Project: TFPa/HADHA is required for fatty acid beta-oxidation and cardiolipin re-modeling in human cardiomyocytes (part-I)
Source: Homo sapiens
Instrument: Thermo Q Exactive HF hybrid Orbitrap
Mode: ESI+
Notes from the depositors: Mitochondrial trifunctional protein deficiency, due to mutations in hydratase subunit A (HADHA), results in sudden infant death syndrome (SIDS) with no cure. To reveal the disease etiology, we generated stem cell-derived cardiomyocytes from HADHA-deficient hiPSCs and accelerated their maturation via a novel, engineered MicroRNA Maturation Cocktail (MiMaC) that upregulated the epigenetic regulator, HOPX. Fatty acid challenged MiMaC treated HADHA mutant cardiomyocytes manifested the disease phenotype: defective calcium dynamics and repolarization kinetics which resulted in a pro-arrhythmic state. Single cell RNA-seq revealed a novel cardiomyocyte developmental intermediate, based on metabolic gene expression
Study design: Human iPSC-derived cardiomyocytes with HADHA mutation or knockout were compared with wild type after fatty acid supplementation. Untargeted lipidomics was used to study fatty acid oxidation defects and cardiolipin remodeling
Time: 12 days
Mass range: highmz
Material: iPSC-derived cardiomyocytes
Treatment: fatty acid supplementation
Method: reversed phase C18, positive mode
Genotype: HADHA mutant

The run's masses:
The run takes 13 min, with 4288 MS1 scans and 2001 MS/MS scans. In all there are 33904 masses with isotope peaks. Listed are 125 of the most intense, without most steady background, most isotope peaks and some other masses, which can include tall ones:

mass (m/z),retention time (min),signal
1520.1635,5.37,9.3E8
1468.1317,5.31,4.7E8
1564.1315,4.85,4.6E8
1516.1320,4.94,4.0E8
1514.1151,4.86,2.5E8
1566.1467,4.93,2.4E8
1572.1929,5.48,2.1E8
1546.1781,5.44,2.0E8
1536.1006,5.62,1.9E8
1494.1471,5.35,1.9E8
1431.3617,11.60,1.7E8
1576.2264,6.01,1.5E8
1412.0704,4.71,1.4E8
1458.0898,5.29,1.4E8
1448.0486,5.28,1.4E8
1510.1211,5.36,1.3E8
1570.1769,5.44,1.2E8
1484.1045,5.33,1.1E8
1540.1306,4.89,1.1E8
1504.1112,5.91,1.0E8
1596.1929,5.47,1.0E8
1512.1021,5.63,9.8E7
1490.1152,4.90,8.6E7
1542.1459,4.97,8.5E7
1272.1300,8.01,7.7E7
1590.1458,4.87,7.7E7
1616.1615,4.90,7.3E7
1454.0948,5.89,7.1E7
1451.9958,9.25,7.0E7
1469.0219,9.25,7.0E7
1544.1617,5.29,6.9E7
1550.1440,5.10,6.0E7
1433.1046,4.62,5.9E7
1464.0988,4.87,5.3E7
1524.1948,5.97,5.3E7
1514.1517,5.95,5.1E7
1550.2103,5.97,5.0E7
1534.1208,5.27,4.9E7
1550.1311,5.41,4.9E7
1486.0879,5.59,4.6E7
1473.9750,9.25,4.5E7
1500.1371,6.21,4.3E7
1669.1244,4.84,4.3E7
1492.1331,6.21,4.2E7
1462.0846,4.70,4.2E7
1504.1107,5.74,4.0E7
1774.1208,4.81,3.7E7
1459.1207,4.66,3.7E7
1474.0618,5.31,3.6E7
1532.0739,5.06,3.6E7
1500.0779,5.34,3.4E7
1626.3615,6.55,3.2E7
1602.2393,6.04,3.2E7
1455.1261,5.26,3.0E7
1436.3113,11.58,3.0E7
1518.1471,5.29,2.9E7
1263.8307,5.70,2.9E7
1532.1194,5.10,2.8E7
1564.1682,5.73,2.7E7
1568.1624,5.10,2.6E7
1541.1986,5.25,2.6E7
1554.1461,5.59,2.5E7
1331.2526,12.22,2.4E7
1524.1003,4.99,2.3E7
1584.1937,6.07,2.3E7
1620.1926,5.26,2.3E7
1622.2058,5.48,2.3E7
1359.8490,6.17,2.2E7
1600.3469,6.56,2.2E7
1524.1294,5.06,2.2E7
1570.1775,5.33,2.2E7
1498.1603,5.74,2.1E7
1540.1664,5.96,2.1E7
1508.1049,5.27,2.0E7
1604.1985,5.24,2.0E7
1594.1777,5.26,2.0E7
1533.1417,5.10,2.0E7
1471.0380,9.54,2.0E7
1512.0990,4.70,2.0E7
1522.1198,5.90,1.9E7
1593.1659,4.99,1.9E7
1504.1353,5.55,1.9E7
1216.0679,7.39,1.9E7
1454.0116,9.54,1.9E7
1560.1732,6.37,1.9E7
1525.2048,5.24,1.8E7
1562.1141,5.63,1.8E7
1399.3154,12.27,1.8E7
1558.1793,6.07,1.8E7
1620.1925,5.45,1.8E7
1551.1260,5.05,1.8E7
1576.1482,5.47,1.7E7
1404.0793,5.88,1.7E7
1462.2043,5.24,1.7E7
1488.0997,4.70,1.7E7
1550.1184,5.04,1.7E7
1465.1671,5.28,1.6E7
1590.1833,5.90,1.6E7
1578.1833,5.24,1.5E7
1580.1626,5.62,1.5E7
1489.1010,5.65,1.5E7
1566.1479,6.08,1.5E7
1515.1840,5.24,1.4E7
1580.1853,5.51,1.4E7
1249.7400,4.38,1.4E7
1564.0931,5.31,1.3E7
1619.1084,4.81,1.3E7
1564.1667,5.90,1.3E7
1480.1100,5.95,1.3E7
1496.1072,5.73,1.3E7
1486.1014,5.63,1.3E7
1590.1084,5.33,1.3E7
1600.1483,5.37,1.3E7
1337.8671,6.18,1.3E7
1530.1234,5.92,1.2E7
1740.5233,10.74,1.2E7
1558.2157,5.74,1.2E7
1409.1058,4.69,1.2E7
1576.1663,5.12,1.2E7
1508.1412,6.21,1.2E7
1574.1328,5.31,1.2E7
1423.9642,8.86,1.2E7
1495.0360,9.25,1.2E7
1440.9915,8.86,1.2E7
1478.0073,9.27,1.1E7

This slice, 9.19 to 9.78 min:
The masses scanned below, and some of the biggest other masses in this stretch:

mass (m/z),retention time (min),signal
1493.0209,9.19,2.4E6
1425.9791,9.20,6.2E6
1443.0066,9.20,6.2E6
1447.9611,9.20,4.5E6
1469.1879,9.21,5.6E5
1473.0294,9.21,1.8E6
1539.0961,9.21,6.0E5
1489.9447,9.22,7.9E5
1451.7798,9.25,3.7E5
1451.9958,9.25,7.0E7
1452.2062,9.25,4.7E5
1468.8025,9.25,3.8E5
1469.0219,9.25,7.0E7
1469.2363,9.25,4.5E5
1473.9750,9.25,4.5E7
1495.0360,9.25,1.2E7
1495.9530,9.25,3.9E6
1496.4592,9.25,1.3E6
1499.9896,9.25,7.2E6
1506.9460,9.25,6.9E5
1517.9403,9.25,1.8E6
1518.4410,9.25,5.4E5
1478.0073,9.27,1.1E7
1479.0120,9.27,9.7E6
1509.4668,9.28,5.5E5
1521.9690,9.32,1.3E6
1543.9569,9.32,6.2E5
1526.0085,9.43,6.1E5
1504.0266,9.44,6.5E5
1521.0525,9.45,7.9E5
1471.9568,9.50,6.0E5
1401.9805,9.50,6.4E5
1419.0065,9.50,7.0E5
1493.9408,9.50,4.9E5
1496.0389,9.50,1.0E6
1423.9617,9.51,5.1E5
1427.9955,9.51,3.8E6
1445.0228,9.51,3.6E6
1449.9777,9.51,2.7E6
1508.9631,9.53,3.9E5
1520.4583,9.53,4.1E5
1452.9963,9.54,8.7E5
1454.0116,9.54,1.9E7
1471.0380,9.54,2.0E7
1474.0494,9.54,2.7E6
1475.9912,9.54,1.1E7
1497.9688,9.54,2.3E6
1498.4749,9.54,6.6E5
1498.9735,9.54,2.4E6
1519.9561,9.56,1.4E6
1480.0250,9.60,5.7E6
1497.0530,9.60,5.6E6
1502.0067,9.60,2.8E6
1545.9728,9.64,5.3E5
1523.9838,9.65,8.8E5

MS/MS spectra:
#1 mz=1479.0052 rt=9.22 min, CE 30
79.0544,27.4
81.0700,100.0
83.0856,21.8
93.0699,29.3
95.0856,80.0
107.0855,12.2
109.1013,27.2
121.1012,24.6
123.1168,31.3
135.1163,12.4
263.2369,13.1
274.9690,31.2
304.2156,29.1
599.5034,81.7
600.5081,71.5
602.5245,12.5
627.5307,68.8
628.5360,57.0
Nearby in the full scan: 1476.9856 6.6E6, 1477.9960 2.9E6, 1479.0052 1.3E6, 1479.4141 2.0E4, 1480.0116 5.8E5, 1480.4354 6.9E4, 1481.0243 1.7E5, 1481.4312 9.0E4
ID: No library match. No formula scored well. By mass alone: 135.1163 C10H15+, 123.1168 C9H15+, 121.1012 C9H13+, 109.1013 C8H13+, 107.0855 C8H11+, 95.0856 C7H11+, 93.0699 C7H9+, 83.0856 C6H11+, 81.0700 C6H9+, 79.0544 C6H7+.

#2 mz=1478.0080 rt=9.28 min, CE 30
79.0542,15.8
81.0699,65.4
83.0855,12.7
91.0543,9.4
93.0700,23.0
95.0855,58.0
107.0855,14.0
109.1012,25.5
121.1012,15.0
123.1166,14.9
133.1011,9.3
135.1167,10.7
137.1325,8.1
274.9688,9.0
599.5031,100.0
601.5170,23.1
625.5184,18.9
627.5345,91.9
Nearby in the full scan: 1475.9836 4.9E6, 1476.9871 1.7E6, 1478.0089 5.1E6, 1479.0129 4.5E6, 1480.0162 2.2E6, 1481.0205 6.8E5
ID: Best ion formula, uncertain: C83H147O17P2+. (p = 0.75).
Assigned peaks: m/z 137.1325 C10H17+; m/z 135.1167 C10H15+; m/z 133.1011 C10H13+; m/z 123.1166 C9H15+; m/z 121.1012 C9H13+; m/z 109.1012 C8H13+; m/z 107.0855 C8H11+; m/z 95.0855 C7H11+; m/z 93.0700 C7H9+; m/z 91.0543 C7H7+; m/z 83.0855 C6H11+; m/z 81.0699 C6H9+; m/z 79.0542 C6H7+

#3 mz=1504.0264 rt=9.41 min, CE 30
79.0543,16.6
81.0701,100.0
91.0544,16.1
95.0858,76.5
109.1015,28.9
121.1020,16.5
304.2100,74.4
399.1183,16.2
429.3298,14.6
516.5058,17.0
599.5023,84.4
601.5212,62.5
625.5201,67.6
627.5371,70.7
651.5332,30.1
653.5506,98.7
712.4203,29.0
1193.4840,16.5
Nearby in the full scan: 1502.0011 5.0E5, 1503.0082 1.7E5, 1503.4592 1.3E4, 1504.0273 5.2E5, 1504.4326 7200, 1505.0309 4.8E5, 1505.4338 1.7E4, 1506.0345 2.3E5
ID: Probably CL 76:9, C85H148O17P2, as [M+H]+. Some main peaks are unassigned, so the spectrum may be mixed.

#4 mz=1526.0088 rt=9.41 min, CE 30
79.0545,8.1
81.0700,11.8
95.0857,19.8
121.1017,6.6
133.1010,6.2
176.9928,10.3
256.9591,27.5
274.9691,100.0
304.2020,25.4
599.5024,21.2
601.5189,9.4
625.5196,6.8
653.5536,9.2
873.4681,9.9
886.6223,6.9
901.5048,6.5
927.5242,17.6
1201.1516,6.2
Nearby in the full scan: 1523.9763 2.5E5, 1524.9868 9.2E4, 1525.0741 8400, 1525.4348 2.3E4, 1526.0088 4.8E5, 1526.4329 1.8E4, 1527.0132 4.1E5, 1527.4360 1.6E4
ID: Tentatively the lipid CL 76:9 (C85H148O17P2, [M+Na]+). Another ion of the same compound would help confirm this. (p = 0.69).
Assigned peaks: m/z 274.9691 C3H10NaO9P2+; m/z 256.9591 C3H8NaO8P2+; m/z 176.9928 C3H7NaO5P+; m/z 133.1010 C10H13+; m/z 121.1017 C9H13+; m/z 95.0857 C7H11+; m/z 81.0700 C6H9+; m/z 79.0545 C6H7+

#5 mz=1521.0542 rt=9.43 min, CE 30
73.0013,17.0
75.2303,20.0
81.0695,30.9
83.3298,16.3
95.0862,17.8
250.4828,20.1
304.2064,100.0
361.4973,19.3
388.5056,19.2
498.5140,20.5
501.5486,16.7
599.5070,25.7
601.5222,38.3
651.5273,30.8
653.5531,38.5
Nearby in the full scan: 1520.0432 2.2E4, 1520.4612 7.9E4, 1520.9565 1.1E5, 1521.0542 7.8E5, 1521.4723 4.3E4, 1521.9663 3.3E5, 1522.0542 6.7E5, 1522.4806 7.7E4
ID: Appears at about the same time as scan 4, and together they fit one molecule, C85H148O17P2, as [M+Na]+ there and [M+NH4]+ here. That would make the ion C85H152NO17P2+.

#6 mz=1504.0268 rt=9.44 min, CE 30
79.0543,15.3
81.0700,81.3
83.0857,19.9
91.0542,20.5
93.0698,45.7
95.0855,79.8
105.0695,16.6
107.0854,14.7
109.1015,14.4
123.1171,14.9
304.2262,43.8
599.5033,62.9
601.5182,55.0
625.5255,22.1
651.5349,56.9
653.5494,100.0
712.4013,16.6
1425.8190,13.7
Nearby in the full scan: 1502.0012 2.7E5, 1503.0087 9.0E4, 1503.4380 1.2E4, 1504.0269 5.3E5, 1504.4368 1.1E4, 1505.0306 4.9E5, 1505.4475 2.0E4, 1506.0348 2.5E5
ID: Best ion formula, uncertain: C85H149O17P2+. Some main peaks are unassigned, so the spectrum may be mixed.

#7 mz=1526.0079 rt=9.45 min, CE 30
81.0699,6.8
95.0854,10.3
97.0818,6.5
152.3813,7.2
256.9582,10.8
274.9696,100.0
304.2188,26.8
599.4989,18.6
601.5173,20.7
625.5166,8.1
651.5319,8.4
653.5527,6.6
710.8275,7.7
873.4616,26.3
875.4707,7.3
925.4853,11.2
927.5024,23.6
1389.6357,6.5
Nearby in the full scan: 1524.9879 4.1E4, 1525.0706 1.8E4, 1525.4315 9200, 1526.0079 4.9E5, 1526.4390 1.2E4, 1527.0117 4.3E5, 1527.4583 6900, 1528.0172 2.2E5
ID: Tentatively the lipid CL 76:9 (C85H148O17P2, [M+Na]+). Another ion of the same compound would help confirm this. (p = 0.69).
Assigned peaks: m/z 304.2188 C23H28+•; m/z 274.9696 C3H10NaO9P2+; m/z 256.9582 C3H8NaO8P2+; m/z 95.0854 C7H11+; m/z 81.0699 C6H9+

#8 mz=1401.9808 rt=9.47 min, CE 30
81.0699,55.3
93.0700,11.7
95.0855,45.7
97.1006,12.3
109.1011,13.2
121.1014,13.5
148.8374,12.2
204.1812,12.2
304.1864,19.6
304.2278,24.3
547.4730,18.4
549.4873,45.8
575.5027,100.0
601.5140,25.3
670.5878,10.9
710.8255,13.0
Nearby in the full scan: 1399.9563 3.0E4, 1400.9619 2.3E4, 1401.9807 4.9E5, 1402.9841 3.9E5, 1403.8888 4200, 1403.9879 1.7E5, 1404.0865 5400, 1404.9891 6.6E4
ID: Best ion formula, uncertain: C77H143O17P2+. This spectrum alone may not be enough to confirm it. Some main peaks are unassigned, so the spectrum may be mixed.

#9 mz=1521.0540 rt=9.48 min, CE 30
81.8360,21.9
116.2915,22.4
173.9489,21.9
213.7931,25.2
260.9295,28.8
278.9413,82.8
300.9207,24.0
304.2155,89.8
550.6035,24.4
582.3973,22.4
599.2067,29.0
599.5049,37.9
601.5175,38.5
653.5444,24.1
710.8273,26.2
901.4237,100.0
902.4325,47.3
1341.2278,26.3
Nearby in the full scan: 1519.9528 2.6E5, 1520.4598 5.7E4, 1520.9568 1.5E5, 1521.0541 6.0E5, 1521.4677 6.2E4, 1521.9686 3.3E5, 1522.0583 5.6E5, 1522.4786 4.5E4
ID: Appears at about the same time as scan 4, and together they fit one molecule, C85H148O17P2, as [M+Na]+ there and [M+NH4]+ here. That would make the ion C85H152NO17P2+.

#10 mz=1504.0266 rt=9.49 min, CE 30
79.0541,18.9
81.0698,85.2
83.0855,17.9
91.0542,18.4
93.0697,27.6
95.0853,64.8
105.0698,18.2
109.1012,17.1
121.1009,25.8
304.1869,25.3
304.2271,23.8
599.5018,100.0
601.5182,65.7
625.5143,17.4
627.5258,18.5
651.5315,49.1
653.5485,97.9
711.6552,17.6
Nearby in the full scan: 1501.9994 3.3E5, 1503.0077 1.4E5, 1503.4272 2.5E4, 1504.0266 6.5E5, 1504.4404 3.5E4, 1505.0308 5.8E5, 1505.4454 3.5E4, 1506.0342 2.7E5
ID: Best ion formula, uncertain: C85H149O17P2+. Some main peaks are unassigned, so the spectrum may be mixed.

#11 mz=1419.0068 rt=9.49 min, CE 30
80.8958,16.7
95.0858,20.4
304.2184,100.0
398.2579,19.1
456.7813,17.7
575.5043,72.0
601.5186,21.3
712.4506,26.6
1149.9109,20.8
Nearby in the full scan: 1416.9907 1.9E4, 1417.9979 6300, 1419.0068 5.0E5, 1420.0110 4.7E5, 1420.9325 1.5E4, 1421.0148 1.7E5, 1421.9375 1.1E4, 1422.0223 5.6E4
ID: Best ion formula, uncertain: C77H146NO17P2+. (p = 0.69).
Assigned peaks: m/z 398.2579 C18H42NO4P2+; m/z 95.0858 C7H11+

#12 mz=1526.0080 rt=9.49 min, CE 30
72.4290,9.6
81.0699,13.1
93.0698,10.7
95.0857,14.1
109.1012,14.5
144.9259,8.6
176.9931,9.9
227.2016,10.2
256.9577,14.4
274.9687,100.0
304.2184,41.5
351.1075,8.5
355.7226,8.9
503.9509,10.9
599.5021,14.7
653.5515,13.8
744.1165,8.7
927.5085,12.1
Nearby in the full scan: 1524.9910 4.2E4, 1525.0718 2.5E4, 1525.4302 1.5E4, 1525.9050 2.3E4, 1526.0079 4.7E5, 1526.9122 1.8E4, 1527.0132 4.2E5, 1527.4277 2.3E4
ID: Tentatively the lipid CL 76:9 (C85H148O17P2, [M+Na]+). Another ion of the same compound would help confirm this. (p = 0.69).
Assigned peaks: m/z 304.2184 C23H28+•; m/z 274.9687 C3H10NaO9P2+; m/z 256.9577 C3H8NaO8P2+; m/z 227.2016 C14H27O2+; m/z 176.9931 C3H7NaO5P+; m/z 109.1012 C8H13+; m/z 95.0857 C7H11+; m/z 93.0698 C7H9+; m/z 81.0699 C6H9+

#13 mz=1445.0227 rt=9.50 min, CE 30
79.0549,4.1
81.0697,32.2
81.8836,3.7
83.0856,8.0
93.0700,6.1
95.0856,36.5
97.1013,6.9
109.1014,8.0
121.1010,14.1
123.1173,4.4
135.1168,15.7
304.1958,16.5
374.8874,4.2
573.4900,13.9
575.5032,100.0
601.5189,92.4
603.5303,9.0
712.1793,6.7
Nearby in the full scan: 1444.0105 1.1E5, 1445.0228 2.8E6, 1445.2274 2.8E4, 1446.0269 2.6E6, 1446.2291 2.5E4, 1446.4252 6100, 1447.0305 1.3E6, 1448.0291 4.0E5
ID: Ion formula C79H148NO17P2+; adduct and structure open. Some main peaks are unassigned, so the spectrum may be mixed.

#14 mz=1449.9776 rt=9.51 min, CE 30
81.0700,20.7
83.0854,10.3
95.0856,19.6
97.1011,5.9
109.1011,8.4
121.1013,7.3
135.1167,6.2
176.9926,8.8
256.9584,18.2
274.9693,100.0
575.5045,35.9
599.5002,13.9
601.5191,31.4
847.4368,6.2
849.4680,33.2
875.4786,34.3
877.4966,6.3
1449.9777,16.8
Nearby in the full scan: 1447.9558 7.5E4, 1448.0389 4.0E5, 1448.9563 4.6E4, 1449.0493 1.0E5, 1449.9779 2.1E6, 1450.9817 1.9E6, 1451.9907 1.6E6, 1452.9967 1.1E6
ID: Appears at about the same time as scan 13, and together they fit one molecule, C79H144O17P2, as [M+NH4]+ there and [M+Na]+ here. The ion is then C79H144NaO17P2+.
Assigned peaks: m/z 1449.9777 precursor; m/z 274.9693 C3H10NaO9P2+; m/z 256.9584 C3H8NaO8P2+; m/z 176.9926 C3H7NaO5P+; m/z 135.1167 C10H15+; m/z 121.1013 C9H13+; m/z 109.1011 C8H13+; m/z 97.1011 C7H13+; m/z 95.0856 C7H11+; m/z 83.0854 C6H11+; m/z 81.0700 C6H9+

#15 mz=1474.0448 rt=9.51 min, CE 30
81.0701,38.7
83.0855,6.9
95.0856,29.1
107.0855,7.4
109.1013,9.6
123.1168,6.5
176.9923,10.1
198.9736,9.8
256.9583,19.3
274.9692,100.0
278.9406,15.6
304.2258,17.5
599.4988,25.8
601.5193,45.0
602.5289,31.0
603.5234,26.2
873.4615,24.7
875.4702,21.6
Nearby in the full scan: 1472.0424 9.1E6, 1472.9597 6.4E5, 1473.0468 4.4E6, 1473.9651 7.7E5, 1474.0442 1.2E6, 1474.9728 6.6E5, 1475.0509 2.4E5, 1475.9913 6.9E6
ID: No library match. No formula scored well. By mass alone: 123.1168 C9H15+, 109.1013 C8H13+, 107.0855 C8H11+, 95.0856 C7H11+, 83.0855 C6H11+, 81.0701 C6H9+.

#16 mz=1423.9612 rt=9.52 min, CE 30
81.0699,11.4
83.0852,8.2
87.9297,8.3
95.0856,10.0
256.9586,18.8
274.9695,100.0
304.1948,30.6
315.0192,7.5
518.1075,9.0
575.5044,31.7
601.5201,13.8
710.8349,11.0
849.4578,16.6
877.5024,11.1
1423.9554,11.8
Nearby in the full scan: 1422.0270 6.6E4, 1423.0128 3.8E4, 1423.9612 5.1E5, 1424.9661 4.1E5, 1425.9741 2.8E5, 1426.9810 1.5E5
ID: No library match. No formula scored well. By mass alone: 95.0856 C7H11+, 83.0852 C6H11+, 81.0699 C6H9+.

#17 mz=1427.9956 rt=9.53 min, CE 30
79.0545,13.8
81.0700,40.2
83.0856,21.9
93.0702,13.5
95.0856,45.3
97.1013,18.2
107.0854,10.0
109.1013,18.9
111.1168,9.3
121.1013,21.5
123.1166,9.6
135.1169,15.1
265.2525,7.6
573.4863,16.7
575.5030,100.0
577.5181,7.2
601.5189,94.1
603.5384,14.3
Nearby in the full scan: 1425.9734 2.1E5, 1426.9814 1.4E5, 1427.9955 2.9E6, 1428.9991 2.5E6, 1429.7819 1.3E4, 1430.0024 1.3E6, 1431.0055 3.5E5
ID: Elutes with scan 13, and the two masses fit one molecule, C79H144O17P2, as [M+NH4]+ there and [M+H]+ here. The ion is then C79H145O17P2+.

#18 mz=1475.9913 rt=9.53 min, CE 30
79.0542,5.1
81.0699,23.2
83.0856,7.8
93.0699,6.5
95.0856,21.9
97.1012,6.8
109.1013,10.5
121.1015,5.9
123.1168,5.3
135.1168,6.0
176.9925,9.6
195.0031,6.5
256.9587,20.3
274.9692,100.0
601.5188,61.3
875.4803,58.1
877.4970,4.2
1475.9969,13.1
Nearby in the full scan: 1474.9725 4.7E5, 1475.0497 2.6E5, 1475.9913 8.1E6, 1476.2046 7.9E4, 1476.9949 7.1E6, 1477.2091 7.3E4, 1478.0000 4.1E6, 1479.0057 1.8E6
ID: Best ion formula, uncertain: C81H146NaO17P2+. (p = 0.71).
Assigned peaks: m/z 1475.9969 precursor; m/z 274.9692 C3H10NaO9P2+; m/z 256.9587 C3H8NaO8P2+; m/z 195.0031 C3H9NaO6P+; m/z 176.9925 C3H7NaO5P+; m/z 135.1168 C10H15+; m/z 123.1168 C9H15+; m/z 121.1015 C9H13+; m/z 109.1013 C8H13+; m/z 97.1012 C7H13+; m/z 95.0856 C7H11+; m/z 93.0699 C7H9+; m/z 83.0856 C6H11+; m/z 81.0699 C6H9+; m/z 79.0542 C6H7+

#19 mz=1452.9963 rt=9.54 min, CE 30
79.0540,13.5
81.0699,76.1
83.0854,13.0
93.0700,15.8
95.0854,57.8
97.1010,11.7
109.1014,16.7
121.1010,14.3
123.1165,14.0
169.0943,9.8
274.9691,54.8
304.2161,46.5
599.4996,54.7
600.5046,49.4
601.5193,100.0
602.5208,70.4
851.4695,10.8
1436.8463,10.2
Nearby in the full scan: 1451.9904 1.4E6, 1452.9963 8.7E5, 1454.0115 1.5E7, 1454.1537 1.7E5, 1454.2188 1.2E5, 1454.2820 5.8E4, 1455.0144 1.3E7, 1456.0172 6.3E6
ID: Best ion formula, uncertain: C81H145O17P2+. What was isolated is the M+1 isotope of that ion.

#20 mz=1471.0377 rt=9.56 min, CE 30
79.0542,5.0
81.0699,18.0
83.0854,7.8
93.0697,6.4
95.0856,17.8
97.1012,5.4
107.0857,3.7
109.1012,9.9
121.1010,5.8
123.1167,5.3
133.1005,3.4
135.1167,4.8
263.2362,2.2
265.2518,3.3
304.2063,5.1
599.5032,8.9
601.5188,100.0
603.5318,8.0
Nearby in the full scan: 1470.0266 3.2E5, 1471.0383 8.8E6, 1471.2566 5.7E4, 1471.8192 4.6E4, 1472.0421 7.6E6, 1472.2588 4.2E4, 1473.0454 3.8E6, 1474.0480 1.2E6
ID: Elutes with scan 18, and the two masses fit one molecule, C81H146O17P2, as [M+Na]+ there and [M+NH4]+ here. The ion is then C81H150NO17P2+.

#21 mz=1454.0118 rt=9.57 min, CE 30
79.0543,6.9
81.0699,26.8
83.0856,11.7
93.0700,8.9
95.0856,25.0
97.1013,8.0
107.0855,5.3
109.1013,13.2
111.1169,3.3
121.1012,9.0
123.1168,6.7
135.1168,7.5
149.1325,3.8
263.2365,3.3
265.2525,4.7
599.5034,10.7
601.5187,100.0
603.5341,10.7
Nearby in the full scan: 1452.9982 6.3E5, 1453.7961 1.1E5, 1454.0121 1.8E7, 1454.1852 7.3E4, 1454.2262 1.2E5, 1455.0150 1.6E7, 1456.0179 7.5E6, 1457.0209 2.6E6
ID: Elutes with scan 18, and the two masses fit one molecule, C81H146O17P2, as [M+Na]+ there and [M+H]+ here. The ion is then C81H147O17P2+.

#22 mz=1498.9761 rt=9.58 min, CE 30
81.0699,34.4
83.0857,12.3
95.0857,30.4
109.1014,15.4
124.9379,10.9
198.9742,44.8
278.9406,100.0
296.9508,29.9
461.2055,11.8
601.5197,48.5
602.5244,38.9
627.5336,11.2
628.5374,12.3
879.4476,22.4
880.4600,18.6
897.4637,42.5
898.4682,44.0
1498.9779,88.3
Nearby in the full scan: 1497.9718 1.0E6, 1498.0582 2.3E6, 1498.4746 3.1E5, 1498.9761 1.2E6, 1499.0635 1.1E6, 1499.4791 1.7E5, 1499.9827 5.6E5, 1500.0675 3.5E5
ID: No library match. No formula scored well. By mass alone: 109.1014 C8H13+, 95.0857 C7H11+, 83.0857 C6H11+, 81.0699 C6H9+.

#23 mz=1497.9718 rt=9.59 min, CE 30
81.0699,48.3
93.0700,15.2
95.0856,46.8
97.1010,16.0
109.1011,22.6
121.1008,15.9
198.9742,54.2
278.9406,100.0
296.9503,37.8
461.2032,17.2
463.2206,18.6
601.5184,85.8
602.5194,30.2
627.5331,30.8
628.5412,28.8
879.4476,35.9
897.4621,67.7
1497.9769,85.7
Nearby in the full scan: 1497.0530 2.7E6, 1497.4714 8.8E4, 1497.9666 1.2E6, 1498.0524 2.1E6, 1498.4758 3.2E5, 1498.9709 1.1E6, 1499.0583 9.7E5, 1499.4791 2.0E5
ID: Appears at about the same time as scan 18, and the two masses fit one molecule, C81H146O17P2, as [M+Na]+ there and [M+2Na-H]+ here. From this scan alone: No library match. No formula scored well. By mass alone: 121.1008 C9H13+, 109.1011 C8H13+, 97.1010 C7H13+, 95.0856 C7H11+, 93.0700 C7H9+, 81.0699 C6H9+. The spectrum may be mixed.

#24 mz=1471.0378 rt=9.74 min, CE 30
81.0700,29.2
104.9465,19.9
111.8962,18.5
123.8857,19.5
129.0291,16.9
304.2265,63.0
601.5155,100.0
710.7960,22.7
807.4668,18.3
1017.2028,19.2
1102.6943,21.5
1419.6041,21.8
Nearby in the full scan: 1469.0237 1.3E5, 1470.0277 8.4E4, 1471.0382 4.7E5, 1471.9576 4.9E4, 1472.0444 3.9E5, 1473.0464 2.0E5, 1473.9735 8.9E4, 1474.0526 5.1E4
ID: This mass peaks at the same time as that of scan 18, and together they fit one molecule, C81H146O17P2, as [M+Na]+ there and [M+NH4]+ here. So this ion is probably C81H150NO17P2+.

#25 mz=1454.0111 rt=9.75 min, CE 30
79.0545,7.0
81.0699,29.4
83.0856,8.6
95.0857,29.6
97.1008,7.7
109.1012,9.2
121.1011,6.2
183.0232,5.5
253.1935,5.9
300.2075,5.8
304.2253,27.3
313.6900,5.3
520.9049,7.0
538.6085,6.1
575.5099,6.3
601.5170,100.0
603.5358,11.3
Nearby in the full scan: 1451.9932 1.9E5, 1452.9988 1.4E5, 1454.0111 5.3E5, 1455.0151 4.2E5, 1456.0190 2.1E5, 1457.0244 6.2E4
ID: This mass peaks at the same time as that of scan 18, and the two masses fit one molecule, C81H146O17P2, as [M+Na]+ there and [M+H]+ here. That would make the ion C81H147O17P2+.

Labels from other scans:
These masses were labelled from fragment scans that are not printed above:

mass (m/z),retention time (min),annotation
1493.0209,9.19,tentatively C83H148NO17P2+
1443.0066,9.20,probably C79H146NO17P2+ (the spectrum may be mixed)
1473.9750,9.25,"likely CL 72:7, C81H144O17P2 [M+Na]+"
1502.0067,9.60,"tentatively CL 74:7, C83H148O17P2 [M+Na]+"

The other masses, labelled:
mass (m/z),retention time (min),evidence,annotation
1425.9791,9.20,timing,probably [M+H]+ of the molecule that gives 1443.0066 (C79H142O17P2)
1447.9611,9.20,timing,probably [M+Na]+ of the molecule that gives 1443.0066 (C79H142O17P2)
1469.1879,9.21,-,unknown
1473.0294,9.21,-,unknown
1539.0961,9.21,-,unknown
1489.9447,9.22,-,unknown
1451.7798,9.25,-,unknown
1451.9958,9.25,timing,probably [M+H]+ of the molecule that gives 1473.9750 (likely CL 72:7)
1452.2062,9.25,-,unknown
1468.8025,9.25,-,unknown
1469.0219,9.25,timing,probably [M+NH4]+ of the molecule that gives 1473.9750 (likely CL 72:7)
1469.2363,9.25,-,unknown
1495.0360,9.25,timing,probably [M+NH4]+ of the molecule that gives 1478.0073 (tentatively C83H146O17P2)
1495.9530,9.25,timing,probably [M+2Na-H]+ of the molecule that gives 1473.9750 (likely CL 72:7)
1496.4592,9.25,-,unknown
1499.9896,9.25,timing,probably [M+Na]+ of the molecule that gives 1478.0073 (tentatively C83H146O17P2)
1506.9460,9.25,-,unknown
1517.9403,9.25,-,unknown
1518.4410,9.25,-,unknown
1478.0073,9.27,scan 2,"tentatively C83H147O17P2+, which with 1499.9896 and 1495.0360 fits [M+H]+ of C83H146O17P2"
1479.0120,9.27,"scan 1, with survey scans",probably an isotope peak of 1478.0073
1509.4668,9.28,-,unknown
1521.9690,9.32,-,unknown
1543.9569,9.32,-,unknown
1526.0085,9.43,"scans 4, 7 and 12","tentatively CL 76:9, C85H148O17P2 [M+Na]+"
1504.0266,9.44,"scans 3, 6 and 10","likely CL 76:9, C85H148O17P2 [M+H]+ (the spectrum may be mixed)"
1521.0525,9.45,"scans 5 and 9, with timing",probably [M+NH4]+ of the molecule that gives 1526.0085 (tentatively CL 76:9)
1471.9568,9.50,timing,probably [M+2Na-H]+ of the molecule that gives 1427.9955 (C79H144O17P2)
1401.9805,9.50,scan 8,tentatively C77H143O17P2+ (the spectrum may be mixed)
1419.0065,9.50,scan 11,tentatively C77H146NO17P2+
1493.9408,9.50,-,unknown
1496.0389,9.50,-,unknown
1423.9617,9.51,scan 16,unknown
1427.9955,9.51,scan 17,"probably C79H145O17P2+ (the spectrum may be mixed), which with 1449.9777, 1445.0228 and 1471.9568 fits [M+H]+ of C79H144O17P2"
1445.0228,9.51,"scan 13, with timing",probably [M+NH4]+ of the molecule that gives 1427.9955 (C79H144O17P2)
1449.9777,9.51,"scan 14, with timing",probably [M+Na]+ of the molecule that gives 1427.9955 (C79H144O17P2)
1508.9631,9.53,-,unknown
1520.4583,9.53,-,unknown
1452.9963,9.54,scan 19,perhaps an isotope peak of C81H145O17P2+
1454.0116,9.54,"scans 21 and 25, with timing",probably [M+H]+ of the molecule that gives 1471.0380 (C81H146O17P2)
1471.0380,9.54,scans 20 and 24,"probably C81H150NO17P2+ (the spectrum may be mixed), which with 1454.0116 and 1475.9912 fits [M+NH4]+ of C81H146O17P2"
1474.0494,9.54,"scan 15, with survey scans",probably an isotope peak of 1471.0380
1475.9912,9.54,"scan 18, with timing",probably [M+Na]+ of the molecule that gives 1471.0380 (C81H146O17P2)
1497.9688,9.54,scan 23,unknown
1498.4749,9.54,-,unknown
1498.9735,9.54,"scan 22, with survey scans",probably an isotope peak of 1497.9688
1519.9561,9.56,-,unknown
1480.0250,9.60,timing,probably [M+H]+ of the molecule that gives 1502.0067 (tentatively CL 74:7)
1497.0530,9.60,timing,probably [M+NH4]+ of the molecule that gives 1502.0067 (tentatively CL 74:7)
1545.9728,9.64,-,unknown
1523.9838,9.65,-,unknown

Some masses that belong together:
- At 9.20 min, 3 masses probably come from one molecule, C79H142O17P2: 1443.0066 [M+NH4]+, 1425.9791 [M+H]+ and 1447.9611 [M+Na]+.
- At 9.25 min, 4 masses probably come from one molecule, likely CL 72:7 (C81H144O17P2): 1473.9750 [M+Na]+, 1451.9958 [M+H]+, 1469.0219 [M+NH4]+ and 1495.9530 [M+2Na-H]+.
- At 9.27 min, 3 masses probably come from one molecule, C83H146O17P2: 1478.0073 [M+H]+, 1499.9896 [M+Na]+ and 1495.0360 [M+NH4]+.
- At 9.43 min, 2 masses probably come from one molecule, tentatively CL 76:9 (C85H148O17P2): 1526.0085 [M+Na]+ and 1521.0525 [M+NH4]+.
- At 9.51 min, 4 masses probably come from one molecule, C79H144O17P2: 1427.9955 [M+H]+, 1449.9777 [M+Na]+, 1445.0228 [M+NH4]+ and 1471.9568 [M+2Na-H]+.
- At 9.54 min, 3 masses probably come from one molecule, C81H146O17P2: 1471.0380 [M+NH4]+, 1454.0116 [M+H]+ and 1475.9912 [M+Na]+.
- At 9.60 min, 3 masses probably come from one molecule, tentatively CL 74:7 (C83H148O17P2): 1502.0067 [M+Na]+, 1480.0250 [M+H]+ and 1497.0530 [M+NH4]+.